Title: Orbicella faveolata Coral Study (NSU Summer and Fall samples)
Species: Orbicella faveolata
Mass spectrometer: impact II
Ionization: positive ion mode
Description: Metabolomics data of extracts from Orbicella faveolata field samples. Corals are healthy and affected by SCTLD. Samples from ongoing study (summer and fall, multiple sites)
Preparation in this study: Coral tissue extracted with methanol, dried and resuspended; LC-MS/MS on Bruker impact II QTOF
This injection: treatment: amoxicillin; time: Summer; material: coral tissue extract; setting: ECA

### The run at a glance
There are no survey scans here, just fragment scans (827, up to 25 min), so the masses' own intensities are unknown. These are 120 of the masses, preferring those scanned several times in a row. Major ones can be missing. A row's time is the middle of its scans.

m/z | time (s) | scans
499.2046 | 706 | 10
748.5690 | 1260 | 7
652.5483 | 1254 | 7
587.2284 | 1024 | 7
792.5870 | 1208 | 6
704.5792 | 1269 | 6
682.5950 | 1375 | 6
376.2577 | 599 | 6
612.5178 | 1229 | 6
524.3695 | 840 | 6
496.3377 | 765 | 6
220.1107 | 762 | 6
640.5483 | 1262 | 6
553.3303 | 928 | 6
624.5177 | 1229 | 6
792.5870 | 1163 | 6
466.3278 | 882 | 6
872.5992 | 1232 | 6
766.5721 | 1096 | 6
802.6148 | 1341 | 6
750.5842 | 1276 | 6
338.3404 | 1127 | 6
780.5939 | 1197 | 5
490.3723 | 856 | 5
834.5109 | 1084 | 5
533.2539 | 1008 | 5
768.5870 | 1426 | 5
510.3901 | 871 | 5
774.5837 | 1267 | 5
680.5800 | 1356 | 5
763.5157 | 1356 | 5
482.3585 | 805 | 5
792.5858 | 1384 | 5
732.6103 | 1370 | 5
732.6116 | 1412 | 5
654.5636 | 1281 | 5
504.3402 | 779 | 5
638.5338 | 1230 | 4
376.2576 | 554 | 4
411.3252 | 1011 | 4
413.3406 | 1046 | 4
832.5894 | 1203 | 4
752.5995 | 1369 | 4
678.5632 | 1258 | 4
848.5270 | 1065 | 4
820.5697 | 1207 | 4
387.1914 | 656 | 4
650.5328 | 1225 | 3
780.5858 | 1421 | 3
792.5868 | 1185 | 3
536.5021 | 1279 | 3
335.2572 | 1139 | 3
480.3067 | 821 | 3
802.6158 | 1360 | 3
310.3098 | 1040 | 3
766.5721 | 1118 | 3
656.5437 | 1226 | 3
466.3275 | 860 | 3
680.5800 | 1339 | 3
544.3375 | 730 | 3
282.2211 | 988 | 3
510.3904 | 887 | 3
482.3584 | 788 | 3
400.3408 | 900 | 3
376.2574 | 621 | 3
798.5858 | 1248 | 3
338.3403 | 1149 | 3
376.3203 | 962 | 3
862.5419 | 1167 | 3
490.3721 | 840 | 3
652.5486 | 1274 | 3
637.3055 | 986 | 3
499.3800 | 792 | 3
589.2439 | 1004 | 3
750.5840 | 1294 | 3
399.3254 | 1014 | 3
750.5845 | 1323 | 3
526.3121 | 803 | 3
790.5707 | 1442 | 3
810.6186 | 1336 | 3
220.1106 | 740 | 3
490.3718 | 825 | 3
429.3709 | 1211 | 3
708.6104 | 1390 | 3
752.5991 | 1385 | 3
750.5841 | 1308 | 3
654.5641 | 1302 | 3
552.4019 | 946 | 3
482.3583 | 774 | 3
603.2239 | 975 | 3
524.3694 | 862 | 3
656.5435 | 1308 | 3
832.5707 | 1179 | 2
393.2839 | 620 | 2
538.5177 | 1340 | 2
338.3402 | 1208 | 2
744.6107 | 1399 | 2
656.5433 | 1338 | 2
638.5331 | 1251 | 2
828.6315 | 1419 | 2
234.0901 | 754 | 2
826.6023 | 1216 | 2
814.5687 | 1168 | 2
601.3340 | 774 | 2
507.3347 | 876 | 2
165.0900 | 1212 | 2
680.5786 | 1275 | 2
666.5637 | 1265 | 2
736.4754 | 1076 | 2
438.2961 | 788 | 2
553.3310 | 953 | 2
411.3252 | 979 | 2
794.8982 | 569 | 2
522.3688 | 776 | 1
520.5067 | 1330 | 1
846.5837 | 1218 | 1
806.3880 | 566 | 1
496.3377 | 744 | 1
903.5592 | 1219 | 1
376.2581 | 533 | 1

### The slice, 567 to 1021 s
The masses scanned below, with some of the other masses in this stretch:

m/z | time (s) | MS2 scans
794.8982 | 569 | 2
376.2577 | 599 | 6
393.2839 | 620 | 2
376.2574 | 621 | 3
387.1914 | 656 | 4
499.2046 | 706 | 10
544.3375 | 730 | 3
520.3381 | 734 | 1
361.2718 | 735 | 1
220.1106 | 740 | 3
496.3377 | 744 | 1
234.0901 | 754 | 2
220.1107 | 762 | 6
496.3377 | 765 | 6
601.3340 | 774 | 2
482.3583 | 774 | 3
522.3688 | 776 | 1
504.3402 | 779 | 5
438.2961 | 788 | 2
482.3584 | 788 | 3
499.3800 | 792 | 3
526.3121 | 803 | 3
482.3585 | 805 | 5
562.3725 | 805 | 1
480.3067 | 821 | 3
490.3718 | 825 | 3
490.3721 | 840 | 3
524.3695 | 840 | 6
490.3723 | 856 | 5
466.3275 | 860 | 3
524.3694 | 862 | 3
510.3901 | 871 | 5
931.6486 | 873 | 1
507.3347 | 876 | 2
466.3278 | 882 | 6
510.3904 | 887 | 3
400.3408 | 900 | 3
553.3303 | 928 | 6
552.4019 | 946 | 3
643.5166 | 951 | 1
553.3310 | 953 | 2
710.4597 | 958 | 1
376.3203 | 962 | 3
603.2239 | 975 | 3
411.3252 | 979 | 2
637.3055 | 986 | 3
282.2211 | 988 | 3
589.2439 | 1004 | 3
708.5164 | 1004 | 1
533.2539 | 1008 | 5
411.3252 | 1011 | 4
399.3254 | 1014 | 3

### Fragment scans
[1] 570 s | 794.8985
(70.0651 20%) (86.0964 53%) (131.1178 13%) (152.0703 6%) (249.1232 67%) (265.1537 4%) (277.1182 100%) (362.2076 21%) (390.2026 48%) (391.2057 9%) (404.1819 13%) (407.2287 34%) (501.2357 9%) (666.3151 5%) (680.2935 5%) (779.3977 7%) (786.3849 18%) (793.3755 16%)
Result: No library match. No formula scored well. By mass alone: 131.1178 C6H15N2O+, 86.0964 C5H12N+, 70.0651 C4H8N+. Often a marker: 86.0964 (leucine or isoleucine immonium), 70.0651 (proline immonium); isomers are possible.

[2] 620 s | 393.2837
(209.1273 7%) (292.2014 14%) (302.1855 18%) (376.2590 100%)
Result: [M+NH4]+ of C21H33N3O3; best candidate, uncertain: CC(C)(C)C(=O)Nc1cc(NC(=O)C(C)(C)C)cc(NC(=O)C(C)(C)C)c1.
Candidates for C21H33N3O3 [M+NH4]+, with the chance of each:
  CC(C)(C)C(=O)Nc1cc(NC(=O)C(C)(C)C)cc(NC(=O)C(C)(C)C)c1: 65%
  N-[3,5-bis(2-methylbutanoylamino)phenyl]-2-methylbutanamide, CCC(C)C(=O)Nc1cc(NC(=O)C(C)CC)cc(NC(=O)C(C)CC)c1: 5%
  other: 30%
Peaks:
  209.1273 C11H17N2O2+
  292.2014 C16H26N3O2+
  302.1855 C19H26O3+•
  376.2590 C21H34N3O3+

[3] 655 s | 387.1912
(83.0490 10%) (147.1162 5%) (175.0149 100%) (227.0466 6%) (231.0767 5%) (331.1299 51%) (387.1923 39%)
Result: Tentative composition C21H27N2O5+.

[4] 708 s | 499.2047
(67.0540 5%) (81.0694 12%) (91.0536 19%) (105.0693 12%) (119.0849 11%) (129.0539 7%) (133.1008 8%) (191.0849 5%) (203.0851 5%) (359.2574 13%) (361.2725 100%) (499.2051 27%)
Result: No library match. No formula scored well. By mass alone: 133.1008 C10H13+, 119.0849 C9H11+, 105.0693 C8H9+, 91.0536 C7H7+, 81.0694 C6H9+, 67.0540 C5H7+. Often a marker: 91.0536 (benzyl or tropylium); isomers are possible.

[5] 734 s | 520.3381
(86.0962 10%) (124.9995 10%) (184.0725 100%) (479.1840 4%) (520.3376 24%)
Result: Ion C26H51NO7P+, likely [M+H]+ of C26H50NO7P; structure open.
Peaks:
  86.0962 C5H12N+
  124.9995 C2H6O4P+
  520.3376 C26H51NO7P+ (precursor)

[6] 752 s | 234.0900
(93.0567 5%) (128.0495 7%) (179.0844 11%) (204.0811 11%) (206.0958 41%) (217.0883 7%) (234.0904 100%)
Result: Ion C16H12NO+, likely [M+H]+ of C16H11NO; structure open.
Candidates for C16H11NO [M+H]+, with the chance of each:
  5,11-dihydrobenzo[b]carbazol-6-one, O=C1c2ccccc2Cc2c1[nH]c1ccccc21: 24%
  3-(2-benzofuran-1-yl)-1H-indole, c1ccc2c(-c3c[nH]c4ccccc34)occ2c1: 3%
  other: 73%
Peaks:
  93.0567 C6H7N+•
  128.0495 C9H6N+
  179.0844 C14H11+
  204.0811 C15H10N+
  206.0958 C15H12N+
  217.0883 C16H11N+•
  234.0904 C16H12NO+ (precursor)

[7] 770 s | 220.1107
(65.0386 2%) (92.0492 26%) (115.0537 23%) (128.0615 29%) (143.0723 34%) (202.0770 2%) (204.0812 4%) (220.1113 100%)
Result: Likely N-phenyl-2H-naphthalen-1-imine, C1=Cc2ccccc2C(=Nc2ccccc2)C1 (C16H13N, [M+H]+).
Candidates for C16H13N [M+H]+, with the chance of each:
  N-phenyl-2H-naphthalen-1-imine, C1=Cc2ccccc2C(=Nc2ccccc2)C1: 72%
  N-phenyl-1H-naphthalen-2-imine, C1=Cc2ccccc2CC1=Nc1ccccc1: 6%
  other: 22%
Peaks:
  65.0386 C5H5+
  92.0492 C6H6N+
  115.0537 C9H7+
  128.0615 C10H8+•
  143.0723 C10H9N+•
  204.0812 C15H10N+
  220.1113 C16H14N+ (precursor)

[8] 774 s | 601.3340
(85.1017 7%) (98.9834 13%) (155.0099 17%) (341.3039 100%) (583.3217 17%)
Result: Likely the lipid LPI 18:0 (C27H53O12P, [M+H]+).
Peaks:
  85.1017 C6H13+
  98.9834 H4O4P+
  155.0099 C3H8O5P+
  341.3039 C21H41O3+
  583.3217 C27H52O11P+

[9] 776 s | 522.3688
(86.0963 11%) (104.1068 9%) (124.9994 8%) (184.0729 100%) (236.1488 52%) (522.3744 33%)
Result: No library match. No formula scored well. By mass alone: 104.1068 C5H14NO+, 86.0963 C5H12N+.

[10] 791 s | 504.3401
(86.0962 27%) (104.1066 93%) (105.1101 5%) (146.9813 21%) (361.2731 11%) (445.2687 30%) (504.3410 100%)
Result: Tentatively the lipid LPC O-16:0 (C24H52NO6P, [M+Na]+).
Peaks:
  86.0962 C5H12N+
  104.1066 C5H14NO+
  146.9813 C2H5NaO4P+
  361.2731 C23H37O3+
  445.2687 C21H43NaO6P+
  504.3410 C24H52NNaO6P+ (precursor)

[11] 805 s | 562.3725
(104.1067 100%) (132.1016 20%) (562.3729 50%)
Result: [M+H]+ of C32H51NO7; a weak lead is LDGCC 22:6, CCC=CCC=CCC=CCC=CCC=CCC=CCCC(=O)OCC(O)COC(OCC[N+](C)(C)C)C(=O)[O-] or something close to it.
Peaks:
  104.1067 C5H14NO+
  132.1016 C6H14NO2+
  562.3729 C32H52NO7+ (precursor)

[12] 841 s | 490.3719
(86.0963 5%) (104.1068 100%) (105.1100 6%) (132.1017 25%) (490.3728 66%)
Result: Likely LDGCC 16:0, CCCCCCCCCCCCCCCC(=O)OCC(O)COC(OCC[N+](C)(C)C)C(=O)[O-] or a close isomer (C26H51NO7, [M+H]+).
Peaks:
  86.0963 C5H12N+
  104.1068 C5H14NO+
  132.1017 C6H14NO2+
  490.3728 C26H52NO7+ (precursor)

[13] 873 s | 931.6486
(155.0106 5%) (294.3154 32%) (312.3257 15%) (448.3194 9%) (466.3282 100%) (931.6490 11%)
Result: Tentative composition C46H97N2O12P2+.
Peaks:
  155.0106 C3H8O5P+
  294.3154 C20H40N+
  312.3257 C20H42NO+
  931.6490 C46H97N2O12P2+ (precursor)

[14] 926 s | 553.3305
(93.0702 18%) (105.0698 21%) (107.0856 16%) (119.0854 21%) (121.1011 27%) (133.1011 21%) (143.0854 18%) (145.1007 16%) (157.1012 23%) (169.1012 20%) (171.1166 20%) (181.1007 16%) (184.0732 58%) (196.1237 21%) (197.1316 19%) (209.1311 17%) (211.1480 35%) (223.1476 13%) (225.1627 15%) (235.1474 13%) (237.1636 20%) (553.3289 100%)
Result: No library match. Tentative formulas, best first: C37H45O4+, score 0.47; C25H49N2O11+, score 0.40. By mass alone: 171.1166 C13H15+, 169.1012 C13H13+, 157.1012 C12H13+, 145.1007 C11H13+, 143.0854 C11H11+, 133.1011 C10H13+, 121.1011 C9H13+, 119.0854 C9H11+, 107.0856 C8H11+, 105.0698 C8H9+, 93.0702 C7H9+.

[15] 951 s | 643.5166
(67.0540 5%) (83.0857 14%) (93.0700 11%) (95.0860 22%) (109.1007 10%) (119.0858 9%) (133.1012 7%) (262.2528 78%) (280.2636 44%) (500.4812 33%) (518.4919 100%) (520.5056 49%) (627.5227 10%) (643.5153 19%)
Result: Ion C36H72N2O5P+, likely [M+H]+ of C36H71N2O5P; structure open.
Candidates for C36H71N2O5P [M+H]+, with the chance of each:
  CCCCCCCCCC=CCCC=CC(O)C(COP(=O)(O)CCN)NC(=O)CCCCCCCCCCCCCCC: 57%
  other: 43%
Peaks:
  67.0540 C5H7+
  83.0857 C6H11+
  93.0700 C7H9+
  95.0860 C7H11+
  109.1007 C8H13+
  119.0858 C9H11+
  133.1012 C10H13+
  262.2528 C18H32N+
  280.2636 C18H34NO+
  500.4812 C34H62NO+
  518.4919 C34H64NO2+
  520.5056 C34H66NO2+
  643.5153 C36H72N2O5P+ (precursor)

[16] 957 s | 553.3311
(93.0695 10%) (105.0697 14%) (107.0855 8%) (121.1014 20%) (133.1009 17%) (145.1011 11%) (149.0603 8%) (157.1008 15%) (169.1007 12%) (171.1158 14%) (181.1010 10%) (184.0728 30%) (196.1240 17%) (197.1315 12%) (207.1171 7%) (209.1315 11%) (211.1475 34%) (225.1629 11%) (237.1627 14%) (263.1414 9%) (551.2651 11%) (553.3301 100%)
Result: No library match. Tentative formulas, best first: C37H45O4+, score 0.14. By mass alone: 171.1158 C13H15+, 169.1007 C13H13+, 157.1008 C12H13+, 145.1011 C11H13+, 133.1009 C10H13+, 121.1014 C9H13+, 107.0855 C8H11+, 105.0697 C8H9+, 93.0695 C7H9+.

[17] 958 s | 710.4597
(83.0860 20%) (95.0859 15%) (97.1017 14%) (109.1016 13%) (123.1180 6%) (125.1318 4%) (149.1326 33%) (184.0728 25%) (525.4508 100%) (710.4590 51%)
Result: Tentatively the lipid PS 29:0;O (C35H68NO11P, [M+H]+).
Peaks:
  83.0860 C6H11+
  95.0859 C7H11+
  97.1017 C7H13+
  109.1016 C8H13+
  125.1318 C9H17+
  149.1326 C11H17+
  525.4508 C32H61O5+
  710.4590 C35H69NO11P+ (precursor)

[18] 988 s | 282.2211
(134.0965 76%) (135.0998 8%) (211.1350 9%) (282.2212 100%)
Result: [M+H]+ of C20H27N; best candidate, uncertain: N-phenyl-4-(2,4,4-trimethylpentan-2-yl)aniline, CC(C)(C)CC(C)(C)c1ccc(Nc2ccccc2)cc1.
Candidates for C20H27N [M+H]+, with the chance of each:
  N-phenyl-4-(2,4,4-trimethylpentan-2-yl)aniline, CC(C)(C)CC(C)(C)c1ccc(Nc2ccccc2)cc1: 58%
  DBDPA, CC(C)(C)c1ccc(Nc2ccc(C(C)(C)C)cc2)cc1: 10%
  4-(2-methylheptan-2-yl)-N-phenylaniline, CCCCCC(C)(C)c1ccc(Nc2ccccc2)cc1: 6%
  other: 26%
Peaks:
  134.0965 C9H12N+
  211.1350 C15H17N+•
  282.2212 C20H28N+ (precursor)

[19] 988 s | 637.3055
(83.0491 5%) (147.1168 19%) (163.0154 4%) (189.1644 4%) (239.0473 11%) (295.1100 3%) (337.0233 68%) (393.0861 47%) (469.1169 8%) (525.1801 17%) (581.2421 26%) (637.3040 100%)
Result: [M+H]+ of C33H50O8P2; best candidate, uncertain: CC(C)(C)c1ccc(OP2(=O)OCC3(CO2)COP(=O)(Oc2ccc(C(C)(C)C)cc2C(C)(C)C)OC3)c(C(C)(C)C)c1.
Candidates for C33H50O8P2 [M+H]+, with the chance of each:
  CC(C)(C)c1ccc(OP2(=O)OCC3(CO2)COP(=O)(Oc2ccc(C(C)(C)C)cc2C(C)(C)C)OC3)c(C(C)(C)C)c1: 64%
  other: 36%
Peaks:
  83.0491 C5H7O+
  147.1168 C11H15+
  163.0154 C5H8O4P+
  189.1644 C14H21+
  393.0861 C15H23O8P2+
  469.1169 C21H27O8P2+
  525.1801 C25H35O8P2+
  581.2421 C29H43O8P2+
  637.3040 C33H51O8P2+ (precursor)

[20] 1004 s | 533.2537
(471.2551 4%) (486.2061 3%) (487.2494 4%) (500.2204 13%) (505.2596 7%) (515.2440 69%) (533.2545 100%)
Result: Ion C33H33N4O3+, likely [M+H]+ of C33H32N4O3; structure open.
Peaks:
  471.2551 C32H31N4+
  487.2494 C32H31N4O+
  500.2204 C32H28N4O2+•
  505.2596 C32H33N4O2+
  515.2440 C33H31N4O2+
  533.2545 C33H33N4O3+ (precursor)

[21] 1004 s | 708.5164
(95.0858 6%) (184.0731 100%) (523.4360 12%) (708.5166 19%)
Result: Tentative composition C37H75NO9P+.
Candidates for C37H75NO9P [M]+, with the chance of each:
  CCCCCCCCCCCCCCCC(=O)OCC(COP(=O)(O)OCC[N+](C)(C)C)OC(=O)CCCCCCCCCCCOC: 9%
  other: 91%
Peaks:
  95.0858 C7H11+
  523.4360 C32H59O5+
  708.5166 C37H75NO9P+ (precursor)

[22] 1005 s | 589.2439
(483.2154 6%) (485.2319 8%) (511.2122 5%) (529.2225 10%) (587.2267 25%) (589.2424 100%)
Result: Tentative composition C35H33N4O5+.
Candidates for C35H32N4O5 [M+H]+, with the chance of each:
  C=Cc1c(C)c2cc3nc(c4c5[nH]c(cc6nc(cc1[nH]2)C(C)=C6CC)c(C)c5C(=O)C4C(=O)OC)C(C=CC(=O)O)=C3C: 43%
  other: 57%
Peaks:
  511.2122 C33H27N4O2+
  529.2225 C33H29N4O3+
  589.2424 C35H33N4O5+ (precursor)

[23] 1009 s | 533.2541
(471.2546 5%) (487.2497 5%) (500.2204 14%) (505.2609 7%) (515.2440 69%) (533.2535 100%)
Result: Ion C33H33N4O3+, likely [M+H]+ of C33H32N4O3; structure open.
Peaks:
  471.2546 C32H31N4+
  487.2497 C32H31N4O+
  500.2204 C32H28N4O2+•
  505.2609 C32H33N4O2+
  515.2440 C33H31N4O2+
  533.2535 C33H33N4O3+ (precursor)

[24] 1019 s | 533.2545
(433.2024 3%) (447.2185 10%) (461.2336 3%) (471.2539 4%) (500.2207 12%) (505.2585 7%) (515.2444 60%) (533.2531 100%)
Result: Ion C33H33N4O3+, likely [M+H]+ of C33H32N4O3; structure open.
Peaks:
  433.2024 C28H25N4O+
  461.2336 C30H29N4O+
  471.2539 C32H31N4+
  500.2207 C32H28N4O2+•
  505.2585 C32H33N4O2+
  515.2444 C33H31N4O2+
  533.2531 C33H33N4O3+ (precursor)

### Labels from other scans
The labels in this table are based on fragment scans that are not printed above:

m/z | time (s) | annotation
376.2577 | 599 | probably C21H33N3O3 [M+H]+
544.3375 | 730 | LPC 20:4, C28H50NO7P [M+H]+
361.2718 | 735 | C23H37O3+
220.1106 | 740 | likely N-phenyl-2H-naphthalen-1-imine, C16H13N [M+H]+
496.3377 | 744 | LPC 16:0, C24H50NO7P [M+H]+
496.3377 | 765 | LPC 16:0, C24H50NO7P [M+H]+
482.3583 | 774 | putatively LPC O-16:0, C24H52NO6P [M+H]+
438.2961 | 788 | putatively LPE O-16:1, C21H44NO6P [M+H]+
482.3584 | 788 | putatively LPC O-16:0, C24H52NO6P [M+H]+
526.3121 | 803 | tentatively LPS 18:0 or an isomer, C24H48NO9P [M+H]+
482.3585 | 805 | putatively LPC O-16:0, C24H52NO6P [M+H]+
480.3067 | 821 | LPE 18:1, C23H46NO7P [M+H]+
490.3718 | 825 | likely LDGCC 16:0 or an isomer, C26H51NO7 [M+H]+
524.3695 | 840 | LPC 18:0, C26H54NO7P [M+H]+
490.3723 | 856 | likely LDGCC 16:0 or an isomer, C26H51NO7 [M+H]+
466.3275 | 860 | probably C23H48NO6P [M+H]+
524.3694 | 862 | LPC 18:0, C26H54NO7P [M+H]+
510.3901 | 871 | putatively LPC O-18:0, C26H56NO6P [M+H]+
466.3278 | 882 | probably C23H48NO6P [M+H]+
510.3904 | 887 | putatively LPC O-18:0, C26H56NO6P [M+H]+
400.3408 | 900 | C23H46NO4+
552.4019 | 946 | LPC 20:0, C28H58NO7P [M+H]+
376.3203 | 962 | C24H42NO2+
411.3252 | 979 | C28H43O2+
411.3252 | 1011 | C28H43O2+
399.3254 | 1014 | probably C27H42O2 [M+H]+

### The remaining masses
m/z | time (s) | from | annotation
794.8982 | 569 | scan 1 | unknown
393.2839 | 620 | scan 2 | tentatively CC(C)(C)C(=O)Nc1cc(NC(=O)C(C)(C)C)cc(NC(=O)C(C)(C)C)c1, C21H33N3O3 [M+NH4]+, usually a lab contaminant
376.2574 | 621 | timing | probably [M+H]+ of the molecule that gives 393.2839 (C21H33N3O3), usually a lab contaminant
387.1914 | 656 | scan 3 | tentatively C21H27N2O5+
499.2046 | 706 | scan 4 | unknown
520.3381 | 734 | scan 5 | probably C26H50NO7P [M+H]+
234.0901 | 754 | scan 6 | probably C16H11NO [M+H]+
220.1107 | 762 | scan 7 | likely N-phenyl-2H-naphthalen-1-imine, C16H13N [M+H]+
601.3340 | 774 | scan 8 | likely LPI 18:0, C27H53O12P [M+H]+
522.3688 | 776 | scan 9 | unknown
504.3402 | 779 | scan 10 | tentatively LPC O-16:0, C24H52NO6P [M+Na]+
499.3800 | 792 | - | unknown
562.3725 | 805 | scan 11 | tentatively LDGCC 22:6 or an isomer, C32H51NO7 [M+H]+
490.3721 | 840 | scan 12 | likely LDGCC 16:0 or an isomer, C26H51NO7 [M+H]+
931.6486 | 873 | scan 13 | tentatively C46H97N2O12P2+
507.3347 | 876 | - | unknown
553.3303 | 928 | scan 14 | unknown
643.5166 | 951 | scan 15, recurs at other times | probably C36H71N2O5P [M+H]+ (perhaps background, or a peak's tail)
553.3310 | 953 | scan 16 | unknown
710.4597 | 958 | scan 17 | tentatively PS 29:0;O, C35H68NO11P [M+H]+
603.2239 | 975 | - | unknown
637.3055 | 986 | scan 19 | tentatively CC(C)(C)c1ccc(OP2(=O)OCC3(CO2)COP(=O)(Oc2ccc(C(C)(C)C)cc2C(C)(C)C)OC3)c(C(C)(C)C)c1, C33H50O8P2 [M+H]+, usually a lab contaminant
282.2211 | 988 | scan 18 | tentatively N-phenyl-4-(2,4,4-trimethylpentan-2-yl)aniline, C20H27N [M+H]+, usually a lab contaminant
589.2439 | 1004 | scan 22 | tentatively C35H33N4O5+
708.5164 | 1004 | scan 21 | tentatively C37H75NO9P+
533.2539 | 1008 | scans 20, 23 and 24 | probably C33H32N4O3 [M+H]+

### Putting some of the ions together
- At 620 s, 2 masses probably come from one molecule, tentatively CC(C)(C)C(=O)Nc1cc(NC(=O)C(C)(C)C)cc(NC(=O)C(C)(C)C)c1 (C21H33N3O3), usually a lab contaminant: 393.2839 [M+NH4]+ and 376.2574 [M+H]+.